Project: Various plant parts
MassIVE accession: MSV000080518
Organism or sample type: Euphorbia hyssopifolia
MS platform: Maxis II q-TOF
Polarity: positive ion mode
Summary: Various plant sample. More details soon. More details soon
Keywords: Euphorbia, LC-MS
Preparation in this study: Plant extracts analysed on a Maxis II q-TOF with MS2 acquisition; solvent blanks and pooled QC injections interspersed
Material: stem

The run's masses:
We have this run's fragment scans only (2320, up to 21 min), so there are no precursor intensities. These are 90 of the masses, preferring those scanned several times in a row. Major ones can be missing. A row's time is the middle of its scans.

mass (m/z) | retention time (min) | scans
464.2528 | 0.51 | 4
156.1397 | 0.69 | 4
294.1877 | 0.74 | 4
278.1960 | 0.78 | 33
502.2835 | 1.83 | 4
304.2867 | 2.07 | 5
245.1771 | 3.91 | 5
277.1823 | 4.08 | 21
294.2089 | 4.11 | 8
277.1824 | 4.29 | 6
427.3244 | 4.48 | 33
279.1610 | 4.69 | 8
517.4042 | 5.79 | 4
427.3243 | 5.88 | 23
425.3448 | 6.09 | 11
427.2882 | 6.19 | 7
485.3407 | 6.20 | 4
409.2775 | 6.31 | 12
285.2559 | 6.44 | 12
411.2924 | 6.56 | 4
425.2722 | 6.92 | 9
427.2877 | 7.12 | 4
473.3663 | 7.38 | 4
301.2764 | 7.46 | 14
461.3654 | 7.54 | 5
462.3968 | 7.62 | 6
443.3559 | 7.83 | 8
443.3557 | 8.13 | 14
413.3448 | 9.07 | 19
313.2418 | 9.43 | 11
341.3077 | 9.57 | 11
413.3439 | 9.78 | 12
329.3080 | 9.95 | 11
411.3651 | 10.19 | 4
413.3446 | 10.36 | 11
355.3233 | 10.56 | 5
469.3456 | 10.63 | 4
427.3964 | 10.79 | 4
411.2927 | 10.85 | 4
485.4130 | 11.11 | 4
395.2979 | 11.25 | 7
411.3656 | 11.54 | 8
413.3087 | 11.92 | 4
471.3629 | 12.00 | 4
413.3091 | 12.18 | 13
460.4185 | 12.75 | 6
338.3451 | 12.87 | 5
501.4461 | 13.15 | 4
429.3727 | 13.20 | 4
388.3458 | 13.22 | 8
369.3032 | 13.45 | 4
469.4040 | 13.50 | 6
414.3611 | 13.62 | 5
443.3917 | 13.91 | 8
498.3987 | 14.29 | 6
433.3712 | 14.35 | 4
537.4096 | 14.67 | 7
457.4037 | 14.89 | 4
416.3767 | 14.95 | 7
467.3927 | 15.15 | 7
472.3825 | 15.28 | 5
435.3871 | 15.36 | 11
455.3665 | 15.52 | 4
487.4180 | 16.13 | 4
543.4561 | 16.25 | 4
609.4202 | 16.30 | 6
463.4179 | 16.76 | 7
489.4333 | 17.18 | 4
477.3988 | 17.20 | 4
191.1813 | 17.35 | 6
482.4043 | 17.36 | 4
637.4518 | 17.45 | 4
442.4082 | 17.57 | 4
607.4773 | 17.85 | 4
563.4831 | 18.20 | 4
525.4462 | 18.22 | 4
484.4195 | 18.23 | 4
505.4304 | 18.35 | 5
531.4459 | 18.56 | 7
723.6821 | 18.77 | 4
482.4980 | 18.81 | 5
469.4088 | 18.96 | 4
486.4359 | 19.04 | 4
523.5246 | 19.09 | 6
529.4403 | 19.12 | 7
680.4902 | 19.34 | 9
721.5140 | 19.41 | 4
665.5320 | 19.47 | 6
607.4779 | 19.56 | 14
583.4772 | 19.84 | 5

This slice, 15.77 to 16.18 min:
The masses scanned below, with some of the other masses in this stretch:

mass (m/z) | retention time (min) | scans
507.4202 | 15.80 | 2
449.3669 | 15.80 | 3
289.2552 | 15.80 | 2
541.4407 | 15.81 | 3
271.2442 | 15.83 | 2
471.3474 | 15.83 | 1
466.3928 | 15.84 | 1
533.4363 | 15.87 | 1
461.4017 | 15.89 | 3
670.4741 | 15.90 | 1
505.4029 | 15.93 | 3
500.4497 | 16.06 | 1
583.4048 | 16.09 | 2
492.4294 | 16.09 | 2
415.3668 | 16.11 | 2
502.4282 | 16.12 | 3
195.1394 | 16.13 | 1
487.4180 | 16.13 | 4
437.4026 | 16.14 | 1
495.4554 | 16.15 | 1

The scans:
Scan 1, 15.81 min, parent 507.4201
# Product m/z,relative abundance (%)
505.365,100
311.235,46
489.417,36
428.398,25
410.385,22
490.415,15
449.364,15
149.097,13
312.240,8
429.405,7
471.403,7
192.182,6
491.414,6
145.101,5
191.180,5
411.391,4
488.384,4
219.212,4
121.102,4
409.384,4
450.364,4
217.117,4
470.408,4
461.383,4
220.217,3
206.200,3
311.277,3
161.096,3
Best ion formula, uncertain: C30H55N2O4+. This ion alone may not settle the call.

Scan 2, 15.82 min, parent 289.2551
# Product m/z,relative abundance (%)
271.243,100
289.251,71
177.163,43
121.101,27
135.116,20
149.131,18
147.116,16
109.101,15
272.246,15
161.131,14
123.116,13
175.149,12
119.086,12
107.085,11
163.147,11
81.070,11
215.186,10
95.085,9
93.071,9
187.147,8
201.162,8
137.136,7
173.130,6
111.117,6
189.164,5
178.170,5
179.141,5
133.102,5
The ion is C20H33O+. Estimated probability 1.00. Likely class: Prenol lipids.
Peaks: 289.251 precursor; 271.243 C20H31+; 189.164 C14H21+; 187.147 C14H19+; 177.163 C13H21+; 119.086 C9H11+; 111.117 C8H15+; 109.101 C8H13+; 107.085 C8H11+; 95.085 C7H11+; 93.071 C7H9+; 81.070 C6H9+

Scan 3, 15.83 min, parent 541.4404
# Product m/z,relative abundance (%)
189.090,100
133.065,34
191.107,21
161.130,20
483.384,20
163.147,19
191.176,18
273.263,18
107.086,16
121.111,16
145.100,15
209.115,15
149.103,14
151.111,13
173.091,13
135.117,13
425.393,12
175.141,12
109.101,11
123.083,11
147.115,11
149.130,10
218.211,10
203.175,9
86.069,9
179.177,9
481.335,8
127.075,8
Best ion formula, uncertain: C34H57N2O3+. Estimated probability 0.60. Likely class: Prenol lipids.
Peaks: 483.384 C32H51O3+; 218.211 C12H28NO2+; 191.176 C9H23N2O2+; 191.107 C12H15O2+; 189.090 C12H13O2+; 173.091 C7H13N2O3+; 151.111 C10H15O+; 133.065 C9H9O+; 127.075 C7H11O2+; 109.101 C8H13+; 107.086 C8H11+
Possible structures for C34H56N2O3 [M+H]+ (probability): CC(=O)OC1CCC2(C)C(CCC3(C)C2CC=C2C4C(C)C(C)CCC4(C(=O)NCCN)CCC23C)C1(C)C 0.06; CC(=O)OC1CCC2(C)C(CCC3(C)C2CC=C2C4CC(C)(C)CCC4(C(=O)NCCN)CCC23C)C1(C)C 0.04; CC(=O)OC1CCC2(C)C(CCC3(C)C2CC=C2C4C(C)C(C)CCC4(C)CCC23C)C1(C)C(=O)NCCN 0.04; none of these 0.86

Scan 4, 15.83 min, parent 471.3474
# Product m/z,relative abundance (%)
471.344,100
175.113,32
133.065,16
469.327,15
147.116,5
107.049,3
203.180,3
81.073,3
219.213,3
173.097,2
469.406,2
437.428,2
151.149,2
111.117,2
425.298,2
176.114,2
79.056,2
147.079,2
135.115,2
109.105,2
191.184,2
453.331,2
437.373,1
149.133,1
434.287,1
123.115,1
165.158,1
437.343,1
Best ion formula, uncertain: C28H48NaO4+. Estimated probability 0.69.
Peaks: 471.344 precursor; 175.113 C12H15O+; 173.097 C12H13O+; 151.149 C11H19+; 133.065 C9H9O+; 111.117 C8H15+; 107.049 C7H7O+
Possible structures for C28H48O4 [M+Na]+ (probability): Typhasterol, CC(C)C(C)C(O)C(O)C(C)C1CCC2C3CC(=O)C4CC(O)CCC4(C)C3CCC12C 0.24; none of these 0.76

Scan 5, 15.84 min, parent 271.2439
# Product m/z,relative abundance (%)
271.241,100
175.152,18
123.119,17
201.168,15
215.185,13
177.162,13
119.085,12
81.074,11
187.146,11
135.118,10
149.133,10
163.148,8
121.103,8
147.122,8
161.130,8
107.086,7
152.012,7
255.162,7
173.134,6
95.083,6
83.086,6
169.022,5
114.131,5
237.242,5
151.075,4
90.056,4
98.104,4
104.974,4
Best ion formula, uncertain: C20H31+.

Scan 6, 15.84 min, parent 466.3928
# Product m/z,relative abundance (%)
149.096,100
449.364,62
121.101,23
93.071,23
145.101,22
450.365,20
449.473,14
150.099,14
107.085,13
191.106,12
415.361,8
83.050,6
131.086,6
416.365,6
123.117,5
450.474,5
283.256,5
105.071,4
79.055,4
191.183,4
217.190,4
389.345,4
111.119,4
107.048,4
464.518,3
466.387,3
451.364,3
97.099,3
The ion is C28H52NO4+. Estimated probability 0.93.
Peaks: 466.387 precursor; 449.364 C28H49O4+; 191.106 C12H15O2+; 149.096 C10H13O+; 145.101 C11H13+; 131.086 C10H11+; 107.085 C8H11+; 105.071 C8H9+; 93.071 C7H9+; 79.055 C6H7+

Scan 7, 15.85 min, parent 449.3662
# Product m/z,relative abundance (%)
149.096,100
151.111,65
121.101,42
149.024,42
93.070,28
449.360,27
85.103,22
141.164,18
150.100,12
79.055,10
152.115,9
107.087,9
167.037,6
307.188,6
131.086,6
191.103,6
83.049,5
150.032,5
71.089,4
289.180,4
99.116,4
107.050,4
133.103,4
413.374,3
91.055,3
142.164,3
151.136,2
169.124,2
Best ion formula, uncertain: C28H49O4+. This scan alone may not settle the call. Estimated probability 0.78.
Peaks: 449.360 precursor; 151.111 C10H15O+; 149.096 C10H13O+; 149.024 C8H5O3+; 141.164 C10H21+; 131.086 C10H11+; 93.070 C7H9+; 83.049 C5H7O+; 79.055 C6H7+

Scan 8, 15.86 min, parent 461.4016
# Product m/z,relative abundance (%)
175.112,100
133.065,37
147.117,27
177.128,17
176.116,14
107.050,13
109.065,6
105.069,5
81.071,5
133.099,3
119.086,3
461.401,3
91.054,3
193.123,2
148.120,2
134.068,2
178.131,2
Best ion formula, uncertain: C30H53O3+. Estimated probability 0.86.
Peaks: 461.401 precursor; 177.128 C12H17O+; 175.112 C12H15O+; 133.065 C9H9O+; 109.065 C7H9O+; 107.050 C7H7O+; 105.069 C8H9+; 81.071 C6H9+

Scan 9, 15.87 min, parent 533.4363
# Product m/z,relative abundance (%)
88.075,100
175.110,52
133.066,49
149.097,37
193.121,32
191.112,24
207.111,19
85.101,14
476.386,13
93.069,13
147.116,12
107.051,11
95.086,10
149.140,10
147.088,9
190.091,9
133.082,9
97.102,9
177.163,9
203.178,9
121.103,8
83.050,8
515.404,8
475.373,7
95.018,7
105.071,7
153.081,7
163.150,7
Best ion formula, uncertain: C32H57N2O4+. Estimated probability 0.55.
Peaks: 476.386 C30H52O4+•; 177.163 C13H21+; 149.097 C10H13O+; 133.066 C9H9O+; 95.086 C7H11+; 93.069 C7H9+; 88.075 C4H10NO+; 85.101 C6H13+; 83.050 C5H7O+

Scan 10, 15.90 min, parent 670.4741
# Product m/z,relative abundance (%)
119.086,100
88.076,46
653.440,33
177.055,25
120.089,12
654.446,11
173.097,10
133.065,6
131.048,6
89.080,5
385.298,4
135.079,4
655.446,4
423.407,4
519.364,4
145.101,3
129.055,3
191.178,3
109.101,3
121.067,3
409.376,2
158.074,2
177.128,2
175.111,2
Best ion formula, uncertain: C40H64NO7+. Estimated probability 0.51.
Peaks: 653.440 C40H61O7+; 177.055 C10H9O3+; 173.097 C12H13O+; 133.065 C9H9O+; 119.086 C9H11+; 88.076 C4H10NO+

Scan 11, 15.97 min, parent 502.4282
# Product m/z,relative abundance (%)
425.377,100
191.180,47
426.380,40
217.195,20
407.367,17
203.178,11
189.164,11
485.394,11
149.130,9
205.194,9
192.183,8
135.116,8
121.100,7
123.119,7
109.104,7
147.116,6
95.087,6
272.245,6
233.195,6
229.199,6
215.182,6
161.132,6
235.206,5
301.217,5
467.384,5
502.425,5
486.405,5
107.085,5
C32H56NO3+; most likely C32H52O3 as [M+NH4]+. No structure assigned. This scan alone may not settle the call. Estimated probability 0.81.
Peaks: 502.425 precursor; 425.377 C30H49O+; 407.367 C30H47+; 301.217 C20H29O2+; 235.206 C16H27O+; 217.195 C16H25+; 205.194 C15H25+; 191.180 C14H23+; 189.164 C14H21+; 161.132 C12H17+; 107.085 C8H11+

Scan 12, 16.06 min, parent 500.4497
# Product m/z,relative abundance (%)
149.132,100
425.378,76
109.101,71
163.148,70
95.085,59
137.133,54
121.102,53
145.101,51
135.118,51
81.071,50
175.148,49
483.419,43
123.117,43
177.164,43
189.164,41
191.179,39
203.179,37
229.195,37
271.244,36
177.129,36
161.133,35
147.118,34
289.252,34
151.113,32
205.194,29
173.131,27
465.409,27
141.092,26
Neutral losses: NH3 to 483.419, H2O + NH3 to 465.409. Candidate ion formulas, none certain: C33H58NO2+ 0.79. The first would be C33H57NO2 as [M+H]+. Under C33H58NO2+: peaks explained: 483.419 C33H55O2+, 465.409 C33H53O+, 425.378 C30H49O+, 289.252 C20H33O+, 229.195 C17H25+, 191.179 C14H23+, 189.164 C14H21+, 177.164 C13H21+, 175.148 C13H19+, 161.133 C12H17+, 145.101 C11H13+, 141.092 C8H13O2+, 137.133 C10H17+, 109.101 C8H13+, 95.085 C7H11+. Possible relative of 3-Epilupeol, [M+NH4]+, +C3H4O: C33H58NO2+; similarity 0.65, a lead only.

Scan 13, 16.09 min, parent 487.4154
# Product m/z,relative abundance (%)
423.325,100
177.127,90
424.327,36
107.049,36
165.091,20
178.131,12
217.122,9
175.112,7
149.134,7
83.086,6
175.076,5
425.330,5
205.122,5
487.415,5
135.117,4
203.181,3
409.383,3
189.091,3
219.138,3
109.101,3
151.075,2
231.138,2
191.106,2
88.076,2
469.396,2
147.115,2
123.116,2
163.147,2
Fragments with one fitting formula: 107.049 C7H7O+, 83.086 C6H11+.

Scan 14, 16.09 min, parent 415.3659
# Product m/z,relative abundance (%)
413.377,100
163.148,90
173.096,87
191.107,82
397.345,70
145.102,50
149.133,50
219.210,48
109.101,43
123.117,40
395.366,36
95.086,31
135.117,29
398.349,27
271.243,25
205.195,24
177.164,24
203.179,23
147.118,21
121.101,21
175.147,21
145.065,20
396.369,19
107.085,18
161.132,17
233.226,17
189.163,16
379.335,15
Fragments with one fitting formula: 161.132 C12H17+, 145.102 C11H13+, 109.101 C8H13+, 107.085 C8H11+, 95.086 C7H11+.

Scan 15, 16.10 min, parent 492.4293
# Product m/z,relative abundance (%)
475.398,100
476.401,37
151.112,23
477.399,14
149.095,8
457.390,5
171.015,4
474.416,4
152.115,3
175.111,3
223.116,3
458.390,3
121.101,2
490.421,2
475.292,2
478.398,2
Neutral losses: NH3 to 475.398. Fragments with one fitting formula: 151.112 C10H15O+.

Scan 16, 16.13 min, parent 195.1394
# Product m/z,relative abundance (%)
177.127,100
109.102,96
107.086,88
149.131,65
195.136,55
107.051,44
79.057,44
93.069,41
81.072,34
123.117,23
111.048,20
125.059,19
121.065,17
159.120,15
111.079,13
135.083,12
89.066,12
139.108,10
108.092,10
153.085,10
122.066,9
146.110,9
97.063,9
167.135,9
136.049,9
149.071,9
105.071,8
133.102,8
Neutral losses: H2O to 177.127. Fragments with one fitting formula: 133.102 C10H13+, 121.065 C8H9O+, 107.086 C8H11+.

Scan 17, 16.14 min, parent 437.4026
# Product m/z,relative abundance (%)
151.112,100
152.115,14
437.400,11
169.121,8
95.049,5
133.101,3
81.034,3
Candidate ion formulas, none certain: C28H53O3+ 0.74. Under C28H53O3+: fragment formulas: 169.121 C10H17O2+, 151.112 C10H15O+, 95.049 C6H7O+.

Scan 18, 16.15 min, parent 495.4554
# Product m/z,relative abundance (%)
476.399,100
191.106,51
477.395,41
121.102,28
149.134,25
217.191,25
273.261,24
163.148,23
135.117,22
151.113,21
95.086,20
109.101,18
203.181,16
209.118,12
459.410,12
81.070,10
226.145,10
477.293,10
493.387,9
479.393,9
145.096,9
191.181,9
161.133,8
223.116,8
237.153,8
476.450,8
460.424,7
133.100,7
Fragments with one fitting formula: 161.133 C12H17+, 109.101 C8H13+, 95.086 C7H11+, 81.070 C6H9+.

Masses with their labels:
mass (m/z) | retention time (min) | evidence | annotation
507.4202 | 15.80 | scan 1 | tentatively C30H55N2O4+
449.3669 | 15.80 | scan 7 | tentatively C28H49O4+
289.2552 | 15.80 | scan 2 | C20H33O+
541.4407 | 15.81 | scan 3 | tentatively C34H57N2O3+
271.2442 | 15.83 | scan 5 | tentatively C20H31+
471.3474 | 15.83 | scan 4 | tentatively C28H48NaO4+
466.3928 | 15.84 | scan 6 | C28H52NO4+
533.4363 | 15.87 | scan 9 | tentatively C32H57N2O4+
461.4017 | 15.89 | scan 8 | tentatively C30H53O3+
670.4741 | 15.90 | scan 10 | tentatively C40H64NO7+
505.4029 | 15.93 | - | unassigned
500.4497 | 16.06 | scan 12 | unassigned
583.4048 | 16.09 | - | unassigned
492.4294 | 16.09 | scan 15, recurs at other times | unassigned (perhaps background, or a peak's tail)
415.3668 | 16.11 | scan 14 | unassigned
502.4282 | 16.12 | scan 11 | probably C32H52O3 [M+NH4]+
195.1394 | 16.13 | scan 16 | unassigned
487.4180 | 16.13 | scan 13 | unassigned
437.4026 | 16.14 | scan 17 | unassigned
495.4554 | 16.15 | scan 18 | unassigned